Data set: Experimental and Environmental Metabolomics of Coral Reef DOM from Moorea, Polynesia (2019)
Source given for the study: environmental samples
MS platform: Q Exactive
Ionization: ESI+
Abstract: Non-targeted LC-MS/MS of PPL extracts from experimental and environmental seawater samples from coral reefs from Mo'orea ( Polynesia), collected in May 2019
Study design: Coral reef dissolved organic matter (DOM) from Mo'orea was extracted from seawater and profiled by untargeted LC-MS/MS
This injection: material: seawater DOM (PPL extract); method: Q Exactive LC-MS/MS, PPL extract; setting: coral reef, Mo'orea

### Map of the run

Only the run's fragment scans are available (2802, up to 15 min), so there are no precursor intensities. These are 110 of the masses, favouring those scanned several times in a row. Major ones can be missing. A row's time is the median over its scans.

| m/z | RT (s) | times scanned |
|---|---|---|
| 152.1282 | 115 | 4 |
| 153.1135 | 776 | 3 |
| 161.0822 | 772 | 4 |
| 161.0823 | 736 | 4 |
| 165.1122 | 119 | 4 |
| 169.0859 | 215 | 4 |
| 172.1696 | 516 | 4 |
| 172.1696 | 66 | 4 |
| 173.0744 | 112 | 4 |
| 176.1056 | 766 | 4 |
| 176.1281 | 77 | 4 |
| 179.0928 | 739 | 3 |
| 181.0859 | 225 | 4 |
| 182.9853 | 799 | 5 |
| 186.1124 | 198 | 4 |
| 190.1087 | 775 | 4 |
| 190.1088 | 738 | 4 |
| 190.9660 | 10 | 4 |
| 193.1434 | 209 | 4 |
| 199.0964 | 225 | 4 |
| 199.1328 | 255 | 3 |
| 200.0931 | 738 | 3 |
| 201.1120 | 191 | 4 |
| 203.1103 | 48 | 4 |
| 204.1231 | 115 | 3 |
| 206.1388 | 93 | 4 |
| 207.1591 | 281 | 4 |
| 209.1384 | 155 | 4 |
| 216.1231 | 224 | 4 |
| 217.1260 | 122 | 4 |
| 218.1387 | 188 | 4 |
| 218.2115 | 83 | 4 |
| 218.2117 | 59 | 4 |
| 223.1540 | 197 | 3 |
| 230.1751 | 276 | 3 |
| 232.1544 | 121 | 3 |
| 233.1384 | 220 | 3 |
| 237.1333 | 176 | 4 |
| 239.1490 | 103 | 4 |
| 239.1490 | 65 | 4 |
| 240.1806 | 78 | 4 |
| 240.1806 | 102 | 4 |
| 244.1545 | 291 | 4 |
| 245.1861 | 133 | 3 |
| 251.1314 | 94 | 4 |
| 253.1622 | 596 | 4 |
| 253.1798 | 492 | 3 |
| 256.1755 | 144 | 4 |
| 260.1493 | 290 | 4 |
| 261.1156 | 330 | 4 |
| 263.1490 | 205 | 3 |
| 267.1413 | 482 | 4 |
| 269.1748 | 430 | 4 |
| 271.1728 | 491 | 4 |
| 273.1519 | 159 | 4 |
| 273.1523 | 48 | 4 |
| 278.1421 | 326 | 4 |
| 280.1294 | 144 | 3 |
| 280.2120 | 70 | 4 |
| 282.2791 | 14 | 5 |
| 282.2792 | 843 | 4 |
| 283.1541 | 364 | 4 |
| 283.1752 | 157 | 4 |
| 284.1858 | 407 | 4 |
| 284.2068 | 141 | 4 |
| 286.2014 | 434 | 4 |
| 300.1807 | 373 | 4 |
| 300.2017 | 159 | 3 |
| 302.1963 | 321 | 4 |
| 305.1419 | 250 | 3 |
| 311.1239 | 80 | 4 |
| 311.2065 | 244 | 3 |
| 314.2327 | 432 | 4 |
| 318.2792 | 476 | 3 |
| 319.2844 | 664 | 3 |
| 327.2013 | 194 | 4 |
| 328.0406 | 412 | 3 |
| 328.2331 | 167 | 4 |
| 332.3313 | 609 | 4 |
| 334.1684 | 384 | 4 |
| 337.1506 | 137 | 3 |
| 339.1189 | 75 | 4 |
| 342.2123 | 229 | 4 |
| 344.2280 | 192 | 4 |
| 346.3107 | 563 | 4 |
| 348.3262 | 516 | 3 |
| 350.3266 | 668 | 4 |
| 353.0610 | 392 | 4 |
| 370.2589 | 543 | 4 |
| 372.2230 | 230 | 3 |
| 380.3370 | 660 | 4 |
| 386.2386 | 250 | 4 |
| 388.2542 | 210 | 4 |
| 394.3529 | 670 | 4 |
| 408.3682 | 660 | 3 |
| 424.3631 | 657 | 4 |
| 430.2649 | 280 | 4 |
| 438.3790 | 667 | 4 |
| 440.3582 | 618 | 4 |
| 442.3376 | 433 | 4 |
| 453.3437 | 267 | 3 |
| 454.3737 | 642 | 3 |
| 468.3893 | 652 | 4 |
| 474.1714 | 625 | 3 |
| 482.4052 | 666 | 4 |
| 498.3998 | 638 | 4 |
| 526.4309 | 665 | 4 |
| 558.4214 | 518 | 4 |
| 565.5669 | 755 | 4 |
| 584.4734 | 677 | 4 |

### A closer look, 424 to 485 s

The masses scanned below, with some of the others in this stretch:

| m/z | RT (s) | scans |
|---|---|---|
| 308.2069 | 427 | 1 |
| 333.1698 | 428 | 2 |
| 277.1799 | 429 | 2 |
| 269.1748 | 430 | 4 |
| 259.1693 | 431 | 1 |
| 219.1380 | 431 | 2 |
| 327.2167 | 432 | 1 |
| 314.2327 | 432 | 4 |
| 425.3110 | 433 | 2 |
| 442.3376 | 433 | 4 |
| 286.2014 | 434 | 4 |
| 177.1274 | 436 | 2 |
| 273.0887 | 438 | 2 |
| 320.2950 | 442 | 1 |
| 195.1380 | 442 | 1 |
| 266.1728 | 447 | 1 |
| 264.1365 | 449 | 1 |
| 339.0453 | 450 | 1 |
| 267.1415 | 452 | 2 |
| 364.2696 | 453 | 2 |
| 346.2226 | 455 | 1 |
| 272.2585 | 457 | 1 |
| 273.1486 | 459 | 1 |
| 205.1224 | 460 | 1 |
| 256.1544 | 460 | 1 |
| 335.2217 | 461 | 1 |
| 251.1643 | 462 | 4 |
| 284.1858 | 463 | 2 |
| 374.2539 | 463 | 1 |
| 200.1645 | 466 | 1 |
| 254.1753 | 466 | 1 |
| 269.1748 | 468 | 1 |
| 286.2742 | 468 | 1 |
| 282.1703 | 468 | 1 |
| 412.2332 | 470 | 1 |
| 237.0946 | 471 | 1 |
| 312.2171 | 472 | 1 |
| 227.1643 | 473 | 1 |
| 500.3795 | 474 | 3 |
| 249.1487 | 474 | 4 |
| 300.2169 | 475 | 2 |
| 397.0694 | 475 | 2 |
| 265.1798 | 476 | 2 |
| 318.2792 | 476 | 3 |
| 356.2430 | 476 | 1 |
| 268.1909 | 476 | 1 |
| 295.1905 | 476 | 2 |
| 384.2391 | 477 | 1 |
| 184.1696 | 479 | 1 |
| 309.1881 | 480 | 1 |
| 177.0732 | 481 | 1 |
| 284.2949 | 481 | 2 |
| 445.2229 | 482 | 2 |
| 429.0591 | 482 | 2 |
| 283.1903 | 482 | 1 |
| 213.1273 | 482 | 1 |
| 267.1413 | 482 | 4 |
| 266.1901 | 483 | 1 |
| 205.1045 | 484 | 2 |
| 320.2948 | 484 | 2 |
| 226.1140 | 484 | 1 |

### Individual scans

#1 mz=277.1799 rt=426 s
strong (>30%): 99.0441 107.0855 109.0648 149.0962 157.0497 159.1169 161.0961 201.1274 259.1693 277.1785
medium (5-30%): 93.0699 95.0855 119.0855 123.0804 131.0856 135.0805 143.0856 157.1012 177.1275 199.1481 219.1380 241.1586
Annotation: The ion is C17H25O3+.
Fragment ions:
  93.0699 = C7H9+
  95.0855 = C7H11+
  99.0441 = C5H7O2+
  107.0855 = C8H11+
  109.0648 = C7H9O+
  119.0855 = C9H11+
  131.0856 = C10H11+
  135.0805 = C9H11O+
  143.0856 = C11H11+
  149.0962 = C10H13O+
  157.1012 = C12H13+
  159.1169 = C12H15+
  161.0961 = C11H13O+
  177.1275 = C12H17O+
  199.1481 = C15H19+ (loss of C2H6O3)
  201.1274 = C14H17O+ (loss of C3H8O2)
  219.1380 = C14H19O2+ (loss of C3H6O)
  241.1586 = C17H21O+ (loss of 2 H2O)
  259.1693 = C17H23O2+ (loss of H2O)
  277.1785 = C17H25O3+ (precursor)

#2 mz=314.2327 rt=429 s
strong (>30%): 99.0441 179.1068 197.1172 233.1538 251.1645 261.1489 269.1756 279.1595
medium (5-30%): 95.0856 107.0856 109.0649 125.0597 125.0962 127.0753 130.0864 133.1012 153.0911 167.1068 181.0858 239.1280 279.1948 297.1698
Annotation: Ion formula probably C17H32NO4+. A better scan would help confirm this.
Fragment ions:
  95.0856 = C7H11+
  99.0441 = C5H7O2+
  107.0856 = C8H11+
  109.0649 = C7H9O+
  125.0597 = C7H9O2+
  125.0962 = C8H13O+
  127.0753 = C7H11O2+
  130.0864 = C6H12NO2+
  133.1012 = C10H13+
  153.0911 = C9H13O2+
  167.1068 = C10H15O2+
  197.1172 = C11H17O3+
  233.1538 = C15H21O2+
  251.1645 = C15H23O3+
  269.1756 = C15H25O4+ (loss of C2H7N)
  279.1948 = C17H27O3+ (loss of H2O + NH3)

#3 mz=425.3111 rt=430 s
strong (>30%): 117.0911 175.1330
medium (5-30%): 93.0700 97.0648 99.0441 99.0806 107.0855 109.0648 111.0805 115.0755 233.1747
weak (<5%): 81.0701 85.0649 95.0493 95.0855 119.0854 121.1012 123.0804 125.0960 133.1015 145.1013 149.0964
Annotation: Likely PPG (7), CC(O)COC(C)COC(C)COC(C)COC(C)COC(C)COC(C)CO or a close isomer (C21H44O8, [M+H]+). Class: Organooxygen compounds.
Possible structures for C21H44O8 [M+H]+ (probability):
  PPG (7), CC(O)COC(C)COC(C)COC(C)COC(C)COC(C)COC(C)CO (0.33)
  OCCCOCCCOCCCOCCCOCCCOCCCOCCCO (0.05)
  CC(O)COCC(C)OCC(C)OCC(C)OCC(C)OCC(C)OCC(C)O (0.04)
  other (0.58)
Fragment ions:
  81.0701 = C6H9+
  85.0649 = C5H9O+
  93.0700 = C7H9+
  95.0493 = C6H7O+
  95.0855 = C7H11+
  97.0648 = C6H9O+
  99.0441 = C5H7O2+
  99.0806 = C6H11O+
  107.0855 = C8H11+
  109.0648 = C7H9O+
  111.0805 = C7H11O+
  115.0755 = C6H11O2+
  117.0911 = C6H13O2+
  121.1012 = C9H13+
  133.1015 = C10H13+
  175.1330 = C9H19O3+
  233.1747 = C12H25O4+

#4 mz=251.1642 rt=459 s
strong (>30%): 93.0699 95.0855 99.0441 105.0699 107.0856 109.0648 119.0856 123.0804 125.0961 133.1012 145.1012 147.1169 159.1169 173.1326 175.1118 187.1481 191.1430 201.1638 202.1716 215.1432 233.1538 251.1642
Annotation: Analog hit: Walleminone | C=C1CC(O)C(O)C(C)C(=O)CC2C1CC2(C)C | [M+H-H2O]+ | delta +15.9949 | +O. (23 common, 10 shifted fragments) That gives C15H23O3+. The link is tentative.
Fragment ions:
  93.0699 = C7H9+
  95.0855 = C7H11+
  99.0441 = C5H7O2+
  105.0699 = C8H9+
  107.0856 = C8H11+
  109.0648 = C7H9O+
  119.0856 = C9H11+
  125.0961 = C8H13O+
  133.1012 = C10H13+
  145.1012 = C11H13+
  147.1169 = C11H15+
  159.1169 = C12H15+ (loss of C3H8O3)
  173.1326 = C13H17+ (loss of C2H6O3)
  175.1118 = C12H15O+ (loss of C3H8O2)
  191.1430 = C13H19O+ (loss of C2H4O2)
  215.1432 = C15H19O+ (loss of 2 H2O)
  233.1538 = C15H21O2+ (loss of H2O)
  251.1642 = C15H23O3+ (precursor)

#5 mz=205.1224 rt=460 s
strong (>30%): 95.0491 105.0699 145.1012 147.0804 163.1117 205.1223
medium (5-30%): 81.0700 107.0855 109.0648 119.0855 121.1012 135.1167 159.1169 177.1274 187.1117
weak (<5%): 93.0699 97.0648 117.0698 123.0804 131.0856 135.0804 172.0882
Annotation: The ion is C13H17O2+.
Fragment ions:
  81.0700 = C6H9+
  95.0491 = C6H7O+
  97.0648 = C6H9O+
  105.0699 = C8H9+
  107.0855 = C8H11+ (loss of C5H6O2)
  109.0648 = C7H9O+ (loss of C6H8O)
  119.0855 = C9H11+ (loss of C4H6O2)
  121.1012 = C9H13+ (loss of C4H4O2)
  135.0804 = C9H11O+ (loss of C4H6O)
  135.1167 = C10H15+ (loss of C3H2O2)
  145.1012 = C11H13+ (loss of C2H4O2)
  147.0804 = C10H11O+ (loss of C3H6O)
  159.1169 = C12H15+ (loss of CH2O2)
  163.1117 = C11H15O+ (loss of C2H2O)
  177.1274 = C12H17O+ (loss of CO)
  187.1117 = C13H15O+ (loss of H2O)
  205.1223 = C13H17O2+ (precursor)

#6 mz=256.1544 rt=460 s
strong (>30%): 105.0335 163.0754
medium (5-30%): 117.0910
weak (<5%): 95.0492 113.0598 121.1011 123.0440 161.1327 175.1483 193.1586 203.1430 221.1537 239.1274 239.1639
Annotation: The ion is C13H22NO4+. Class: Benzene and substituted derivatives.
Fragment ions:
  105.0335 = C7H5O+
  117.0910 = C6H13O2+
  163.0754 = C10H11O2+

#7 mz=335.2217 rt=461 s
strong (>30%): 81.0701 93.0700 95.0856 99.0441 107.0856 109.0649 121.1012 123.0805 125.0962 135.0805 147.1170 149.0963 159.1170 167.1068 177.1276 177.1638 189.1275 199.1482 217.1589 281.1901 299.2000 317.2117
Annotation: The ion is C20H31O4+.
Fragment ions:
  81.0701 = C6H9+
  93.0700 = C7H9+
  95.0856 = C7H11+
  99.0441 = C5H7O2+
  107.0856 = C8H11+
  109.0649 = C7H9O+
  121.1012 = C9H13+
  125.0962 = C8H13O+
  135.0805 = C9H11O+
  147.1170 = C11H15+
  149.0963 = C10H13O+
  159.1170 = C12H15+
  167.1068 = C10H15O2+
  177.1276 = C12H17O+
  177.1638 = C13H21+
  189.1275 = C13H17O+
  199.1482 = C15H19+
  217.1589 = C15H21O+
  281.1901 = C20H25O+ (loss of 3 H2O)
  299.2000 = C20H27O2+ (loss of 2 H2O)
  317.2117 = C20H29O3+ (loss of H2O)

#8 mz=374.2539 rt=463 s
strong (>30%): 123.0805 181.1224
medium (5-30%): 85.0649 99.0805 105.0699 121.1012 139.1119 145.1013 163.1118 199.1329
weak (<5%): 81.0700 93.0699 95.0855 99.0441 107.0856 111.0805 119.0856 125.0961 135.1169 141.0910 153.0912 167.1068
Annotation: Ion C19H36NO6+, likely [M+NH4]+ of C19H32O6; structure open.
Fragment ions:
  85.0649 = C5H9O+
  99.0805 = C6H11O+
  105.0699 = C8H9+
  121.1012 = C9H13+
  139.1119 = C9H15O+
  145.1013 = C11H13+
  163.1118 = C11H15O+
  181.1224 = C11H17O2+
  199.1329 = C11H19O3+

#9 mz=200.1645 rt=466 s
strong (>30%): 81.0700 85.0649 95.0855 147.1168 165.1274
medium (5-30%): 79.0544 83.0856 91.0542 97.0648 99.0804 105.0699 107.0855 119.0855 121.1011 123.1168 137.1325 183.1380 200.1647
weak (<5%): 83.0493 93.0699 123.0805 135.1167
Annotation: The ion is C11H22NO2+.
Fragment ions:
  79.0544 = C6H7+
  81.0700 = C6H9+
  83.0856 = C6H11+
  85.0649 = C5H9O+
  91.0542 = C7H7+
  93.0699 = C7H9+
  95.0855 = C7H11+
  97.0648 = C6H9O+
  99.0804 = C6H11O+
  105.0699 = C8H9+
  107.0855 = C8H11+
  119.0855 = C9H11+
  121.1011 = C9H13+
  123.1168 = C9H15+ (loss of C2H7NO2)
  137.1325 = C10H17+ (loss of CH5NO2)
  147.1168 = C11H15+ (loss of 2 H2O + NH3)
  165.1274 = C11H17O+ (loss of H2O + NH3)
  183.1380 = C11H19O2+ (loss of NH3)
  200.1647 = C11H22NO2+ (precursor)

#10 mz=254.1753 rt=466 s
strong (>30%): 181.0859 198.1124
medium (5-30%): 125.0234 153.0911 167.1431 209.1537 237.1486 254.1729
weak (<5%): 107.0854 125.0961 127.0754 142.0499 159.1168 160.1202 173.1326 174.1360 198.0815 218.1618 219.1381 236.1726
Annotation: The ion is C14H24NO3+.
Fragment ions:
  125.0234 = C6H5O3+
  153.0911 = C9H13O2+
  167.1431 = C11H19O+ (loss of C3H5NO2)
  181.0859 = C10H13O3+ (loss of C4H11N)
  198.1124 = C10H16NO3+ (loss of C4H8)
  209.1537 = C13H21O2+ (loss of CH3NO)
  237.1486 = C14H21O3+ (loss of NH3)
  254.1729 = C14H24NO3+ (precursor)

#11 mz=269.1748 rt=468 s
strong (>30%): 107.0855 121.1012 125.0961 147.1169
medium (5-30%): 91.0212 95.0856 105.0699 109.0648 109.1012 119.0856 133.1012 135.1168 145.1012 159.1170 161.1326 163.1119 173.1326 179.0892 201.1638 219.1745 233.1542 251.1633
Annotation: The ion is C15H25O4+.
Fragment ions:
  95.0856 = C7H11+
  105.0699 = C8H9+
  107.0855 = C8H11+
  109.0648 = C7H9O+
  109.1012 = C8H13+
  119.0856 = C9H11+
  121.1012 = C9H13+
  125.0961 = C8H13O+
  133.1012 = C10H13+
  135.1168 = C10H15+
  145.1012 = C11H13+
  147.1169 = C11H15+
  159.1170 = C12H15+
  161.1326 = C12H17+
  163.1119 = C11H15O+
  173.1326 = C13H17+
  233.1542 = C15H21O2+ (loss of 2 H2O)
  251.1633 = C15H23O3+ (loss of H2O)

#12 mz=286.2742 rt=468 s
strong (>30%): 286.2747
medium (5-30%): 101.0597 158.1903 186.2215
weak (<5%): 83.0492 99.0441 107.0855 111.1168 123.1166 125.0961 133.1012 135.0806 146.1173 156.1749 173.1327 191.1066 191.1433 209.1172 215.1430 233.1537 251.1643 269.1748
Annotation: The ion is C17H36NO2+.
Possible structures for C17H36NO2 [M]+ (probability):
  CCCCCCCCCC[N+](C)(C)CCCCC(=O)O (in silico) (0.14)
  other (0.86)
Fragment ions:
  83.0492 = C5H7O+
  99.0441 = C5H7O2+
  101.0597 = C5H9O2+
  107.0855 = C8H11+
  111.1168 = C8H15+
  123.1166 = C9H15+
  125.0961 = C8H13O+
  146.1173 = C7H16NO2+
  156.1749 = C10H22N+
  158.1903 = C10H24N+
  186.2215 = C12H28N+
  286.2747 = C17H36NO2+ (precursor)

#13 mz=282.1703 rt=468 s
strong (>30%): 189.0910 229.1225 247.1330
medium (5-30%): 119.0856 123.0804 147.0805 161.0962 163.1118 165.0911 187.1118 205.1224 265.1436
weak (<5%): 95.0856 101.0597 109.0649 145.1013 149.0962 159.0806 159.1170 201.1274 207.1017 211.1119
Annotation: Ion C15H24NO4+, likely [M+NH4]+ of C15H20O4; structure open.
Fragment ions:
  95.0856 = C7H11+
  119.0856 = C9H11+
  147.0805 = C10H11O+
  161.0962 = C11H13O+
  163.1118 = C11H15O+
  165.0911 = C10H13O2+
  187.1118 = C13H15O+
  189.0910 = C12H13O2+
  201.1274 = C14H17O+
  205.1224 = C13H17O2+ (loss of C2H7NO2)
  211.1119 = C15H15O+
  229.1225 = C15H17O2+ (loss of 2 H2O + NH3)
  247.1330 = C15H19O3+ (loss of H2O + NH3)
  265.1436 = C15H21O4+ (loss of NH3)

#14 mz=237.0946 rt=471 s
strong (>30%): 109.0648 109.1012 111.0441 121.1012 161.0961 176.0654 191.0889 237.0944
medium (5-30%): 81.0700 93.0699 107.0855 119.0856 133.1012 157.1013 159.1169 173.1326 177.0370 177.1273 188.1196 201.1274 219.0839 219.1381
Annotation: The ion is C13H17O2S+.
Fragment ions:
  81.0700 = C6H9+
  93.0699 = C7H9+
  107.0855 = C8H11+
  109.0648 = C7H9O+
  109.1012 = C8H13+
  111.0441 = C6H7O2+
  119.0856 = C9H11+
  121.1012 = C9H13+
  133.1012 = C10H13+
  157.1013 = C12H13+ (loss of CH4O2S)
  159.1169 = C12H15+ (loss of CH2O2S)
  161.0961 = C11H13O+ (loss of C2H4OS)
  173.1326 = C13H17+ (loss of O2S)
  176.0654 = C11H12S+•
  177.0370 = C10H9OS+ (loss of C3H8O)
  177.1273 = C12H17O+ (loss of COS)
  188.1196 = C13H16O+•
  191.0889 = C12H15S+ (loss of CH2O2)
  219.0839 = C13H15OS+ (loss of H2O)
  237.0944 = C13H17O2S+ (precursor)

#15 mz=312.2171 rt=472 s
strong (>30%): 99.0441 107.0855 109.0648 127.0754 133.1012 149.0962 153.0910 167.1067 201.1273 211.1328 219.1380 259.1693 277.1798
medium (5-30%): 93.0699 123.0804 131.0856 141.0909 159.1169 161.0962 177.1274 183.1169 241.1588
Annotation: Ion C17H30NO4+, likely [M+NH4]+ of C17H26O4; structure open.
Fragment ions:
  93.0699 = C7H9+
  99.0441 = C5H7O2+
  107.0855 = C8H11+
  109.0648 = C7H9O+
  127.0754 = C7H11O2+
  131.0856 = C10H11+
  133.1012 = C10H13+
  141.0909 = C8H13O2+
  149.0962 = C10H13O+
  153.0910 = C9H13O2+
  159.1169 = C12H15+
  161.0962 = C11H13O+
  167.1067 = C10H15O2+
  177.1274 = C12H17O+
  183.1169 = C14H15+
  201.1273 = C14H17O+
  211.1328 = C12H19O3+
  219.1380 = C14H19O2+
  241.1588 = C17H21O+
  259.1693 = C17H23O2+ (loss of 2 H2O + NH3)
  277.1798 = C17H25O3+ (loss of H2O + NH3)

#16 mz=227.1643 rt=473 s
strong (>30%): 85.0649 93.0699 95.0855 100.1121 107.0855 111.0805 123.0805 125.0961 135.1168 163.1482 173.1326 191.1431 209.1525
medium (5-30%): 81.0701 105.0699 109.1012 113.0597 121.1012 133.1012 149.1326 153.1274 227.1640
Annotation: Ion C13H23O3+, likely [M+H]+ of C13H22O3; structure open.
Fragment ions:
  81.0701 = C6H9+
  85.0649 = C5H9O+
  93.0699 = C7H9+
  95.0855 = C7H11+
  105.0699 = C8H9+
  107.0855 = C8H11+
  109.1012 = C8H13+
  111.0805 = C7H11O+
  113.0597 = C6H9O2+
  121.1012 = C9H13+
  125.0961 = C8H13O+
  133.1012 = C10H13+
  135.1168 = C10H15+ (loss of C3H8O3)
  149.1326 = C11H17+ (loss of C2H6O3)
  153.1274 = C10H17O+ (loss of C3H6O2)
  163.1482 = C12H19+ (loss of CH2O2 + H2O)
  173.1326 = C13H17+ (loss of 3 H2O)
  191.1431 = C13H19O+ (loss of 2 H2O)
  227.1640 = C13H23O3+ (precursor)

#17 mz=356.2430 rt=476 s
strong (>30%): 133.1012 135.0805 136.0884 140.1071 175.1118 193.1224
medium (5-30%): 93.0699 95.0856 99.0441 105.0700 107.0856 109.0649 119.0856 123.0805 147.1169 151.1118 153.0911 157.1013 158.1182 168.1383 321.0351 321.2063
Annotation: The ion is C19H34NO5+.
Fragment ions:
  93.0699 = C7H9+
  95.0856 = C7H11+
  99.0441 = C5H7O2+
  105.0700 = C8H9+
  107.0856 = C8H11+
  109.0649 = C7H9O+
  119.0856 = C9H11+
  133.1012 = C10H13+
  135.0805 = C9H11O+
  136.0884 = C9H12O+•
  147.1169 = C11H15+
  151.1118 = C10H15O+
  153.0911 = C9H13O2+
  157.1013 = C12H13+
  158.1182 = C8H16NO2+
  168.1383 = C10H18NO+
  175.1118 = C12H15O+
  193.1224 = C12H17O2+
  321.2063 = C19H29O4+ (loss of H2O + NH3)

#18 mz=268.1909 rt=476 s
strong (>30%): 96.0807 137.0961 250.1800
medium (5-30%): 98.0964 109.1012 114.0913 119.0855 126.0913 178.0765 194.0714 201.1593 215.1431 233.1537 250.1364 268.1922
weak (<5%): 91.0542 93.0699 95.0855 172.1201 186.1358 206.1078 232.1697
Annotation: The ion is C15H26NO3+.
Possible structures for C15H25NO3 [M+H]+ (probability):
  2-[1-[(2-oxoazepan-1-yl)methyl]cyclohexyl]acetic acid, O=C(O)CC1(CN2CCCCCC2=O)CCCCC1 (0.25)
  other (0.75)
Fragment ions:
  95.0855 = C7H11+
  96.0807 = C6H10N+
  98.0964 = C6H12N+
  109.1012 = C8H13+
  114.0913 = C6H12NO+
  119.0855 = C9H11+
  126.0913 = C7H12NO+
  137.0961 = C9H13O+
  215.1431 = C15H19O+ (loss of 2 H2O + NH3)
  233.1537 = C15H21O2+ (loss of H2O + NH3)
  250.1800 = C15H24NO2+ (loss of H2O)
  268.1922 = C15H26NO3+ (precursor)

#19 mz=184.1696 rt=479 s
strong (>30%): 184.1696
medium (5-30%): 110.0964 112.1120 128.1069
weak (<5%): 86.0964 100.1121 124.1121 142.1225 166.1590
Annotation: Ion C11H22NO+, likely [M+H]+ of C11H21NO; structure open.
Fragment ions:
  86.0964 = C5H12N+ (loss of C6H10O)
  100.1121 = C6H14N+ (loss of C5H8O)
  110.0964 = C7H12N+ (loss of C4H10O)
  112.1120 = C7H14N+ (loss of C4H8O)
  124.1121 = C8H14N+ (loss of C3H8O)
  128.1069 = C7H14NO+ (loss of C4H8)
  142.1225 = C8H16NO+ (loss of C3H6)
  166.1590 = C11H20N+ (loss of H2O)
  184.1696 = C11H22NO+ (precursor)

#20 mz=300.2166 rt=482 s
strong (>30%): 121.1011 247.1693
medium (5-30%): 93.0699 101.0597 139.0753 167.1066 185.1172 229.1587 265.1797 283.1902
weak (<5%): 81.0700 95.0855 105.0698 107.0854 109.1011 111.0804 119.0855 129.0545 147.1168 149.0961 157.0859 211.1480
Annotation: The ion is C16H30NO4+.
Fragment ions:
  93.0699 = C7H9+
  101.0597 = C5H9O2+
  109.1011 = C8H13+
  121.1011 = C9H13+
  139.0753 = C8H11O2+
  167.1066 = C10H15O2+
  185.1172 = C10H17O3+
  211.1480 = C16H19+
  229.1587 = C16H21O+
  247.1693 = C16H23O2+ (loss of 2 H2O + NH3)
  265.1797 = C16H25O3+ (loss of H2O + NH3)
  283.1902 = C16H27O4+ (loss of NH3)

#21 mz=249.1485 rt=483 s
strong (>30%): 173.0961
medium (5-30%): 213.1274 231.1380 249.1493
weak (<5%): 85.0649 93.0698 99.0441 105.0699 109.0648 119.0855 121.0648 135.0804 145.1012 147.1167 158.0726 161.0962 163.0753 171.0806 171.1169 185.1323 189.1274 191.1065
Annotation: The ion is C15H21O3+.
Fragment ions:
  145.1012 = C11H13+
  173.0961 = C12H13O+ (loss of C3H8O2)
  213.1274 = C15H17O+ (loss of 2 H2O)
  231.1380 = C15H19O2+ (loss of H2O)
  249.1493 = C15H21O3+ (precursor)

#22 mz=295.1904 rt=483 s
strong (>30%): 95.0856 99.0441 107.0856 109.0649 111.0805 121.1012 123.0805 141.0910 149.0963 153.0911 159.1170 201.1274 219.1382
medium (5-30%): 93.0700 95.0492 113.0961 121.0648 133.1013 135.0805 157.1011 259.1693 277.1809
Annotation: Ion C17H27O4+, likely [M+H]+ of C17H26O4; structure open.
Fragment ions:
  93.0700 = C7H9+
  95.0492 = C6H7O+
  95.0856 = C7H11+
  99.0441 = C5H7O2+
  107.0856 = C8H11+
  109.0649 = C7H9O+
  111.0805 = C7H11O+
  113.0961 = C7H13O+
  121.0648 = C8H9O+
  121.1012 = C9H13+
  133.1013 = C10H13+
  135.0805 = C9H11O+
  141.0910 = C8H13O2+
  149.0963 = C10H13O+
  153.0911 = C9H13O2+
  157.1011 = C12H13+
  159.1170 = C12H15+
  201.1274 = C14H17O+
  219.1382 = C14H19O2+ (loss of C3H8O2)
  259.1693 = C17H23O2+ (loss of 2 H2O)
  277.1809 = C17H25O3+ (loss of H2O)

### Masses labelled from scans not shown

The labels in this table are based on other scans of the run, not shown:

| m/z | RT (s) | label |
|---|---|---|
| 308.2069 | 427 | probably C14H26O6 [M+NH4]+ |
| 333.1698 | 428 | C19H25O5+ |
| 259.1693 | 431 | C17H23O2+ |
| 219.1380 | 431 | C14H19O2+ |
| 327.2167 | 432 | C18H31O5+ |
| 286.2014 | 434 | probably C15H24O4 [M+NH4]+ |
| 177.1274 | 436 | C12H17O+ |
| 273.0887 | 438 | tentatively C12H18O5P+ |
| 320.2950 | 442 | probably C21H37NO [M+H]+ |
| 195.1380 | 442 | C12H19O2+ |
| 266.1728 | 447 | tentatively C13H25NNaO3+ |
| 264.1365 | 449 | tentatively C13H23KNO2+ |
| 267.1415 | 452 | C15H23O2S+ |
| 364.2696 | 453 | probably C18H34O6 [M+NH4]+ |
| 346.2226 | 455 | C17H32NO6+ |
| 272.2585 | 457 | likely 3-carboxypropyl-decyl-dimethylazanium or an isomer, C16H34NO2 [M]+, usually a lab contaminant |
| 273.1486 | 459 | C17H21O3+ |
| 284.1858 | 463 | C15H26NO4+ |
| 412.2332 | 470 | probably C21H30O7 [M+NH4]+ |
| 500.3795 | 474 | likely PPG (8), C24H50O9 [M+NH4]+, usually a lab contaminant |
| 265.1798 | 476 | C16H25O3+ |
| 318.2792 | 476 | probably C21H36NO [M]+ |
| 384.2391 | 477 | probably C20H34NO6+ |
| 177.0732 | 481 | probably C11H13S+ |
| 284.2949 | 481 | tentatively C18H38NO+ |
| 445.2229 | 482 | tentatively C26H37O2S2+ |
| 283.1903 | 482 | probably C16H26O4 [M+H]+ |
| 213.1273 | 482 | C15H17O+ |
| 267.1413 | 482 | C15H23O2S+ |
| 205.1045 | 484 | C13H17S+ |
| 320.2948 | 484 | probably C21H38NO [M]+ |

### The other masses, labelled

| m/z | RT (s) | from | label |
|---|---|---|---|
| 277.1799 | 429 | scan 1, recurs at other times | C17H25O3+ (perhaps background, or a peak's tail) |
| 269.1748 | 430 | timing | probably [M+H]+ of the molecule that gives 286.2014 (C15H24O4) |
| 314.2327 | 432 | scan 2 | tentatively C17H32NO4+ |
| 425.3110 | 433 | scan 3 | likely PPG (7) or an isomer, C21H44O8 [M+H]+, usually a lab contaminant |
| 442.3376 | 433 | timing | probably [M+NH4]+ of the molecule that gives 425.3110 (likely PPG (7) or an isomer), usually a lab contaminant |
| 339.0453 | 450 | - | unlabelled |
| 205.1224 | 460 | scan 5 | C13H17O2+ |
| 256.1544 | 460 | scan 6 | C13H22NO4+ |
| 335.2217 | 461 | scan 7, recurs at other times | C20H31O4+ (perhaps background, or a peak's tail) |
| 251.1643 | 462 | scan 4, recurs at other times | C15H23O3+ (perhaps background, or a peak's tail) |
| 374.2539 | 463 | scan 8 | probably C19H32O6 [M+NH4]+ |
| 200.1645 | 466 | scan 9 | C11H22NO2+ |
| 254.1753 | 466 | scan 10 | C14H24NO3+ |
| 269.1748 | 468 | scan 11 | C15H25O4+ |
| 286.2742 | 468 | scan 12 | C17H36NO2+ |
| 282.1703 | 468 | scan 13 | probably C15H20O4 [M+NH4]+ |
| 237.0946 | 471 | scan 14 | C13H17O2S+ |
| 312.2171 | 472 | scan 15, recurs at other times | probably C17H26O4 [M+NH4]+ (perhaps background, or a peak's tail) |
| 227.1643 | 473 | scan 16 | probably C13H22O3 [M+H]+ |
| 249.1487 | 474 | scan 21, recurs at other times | C15H21O3+ (perhaps background, or a peak's tail) |
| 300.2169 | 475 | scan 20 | C16H30NO4+ |
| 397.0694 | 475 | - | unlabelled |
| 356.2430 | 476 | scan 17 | C19H34NO5+ |
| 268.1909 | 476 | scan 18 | C15H26NO3+ |
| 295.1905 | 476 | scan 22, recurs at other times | probably C17H26O4 [M+H]+ (perhaps background, or a peak's tail) |
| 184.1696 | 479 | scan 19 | probably C11H21NO [M+H]+ |
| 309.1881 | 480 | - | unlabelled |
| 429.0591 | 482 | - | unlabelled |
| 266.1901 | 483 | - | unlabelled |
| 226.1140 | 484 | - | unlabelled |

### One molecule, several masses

- At 433 s, 2 masses probably come from one molecule, likely PPG (7) or an isomer (C21H44O8), usually a lab contaminant: 425.3110 [M+H]+ and 442.3376 [M+NH4]+.
- At 434 s, 2 masses probably come from one molecule, C15H24O4: 286.2014 [M+NH4]+ and 269.1748 [M+H]+.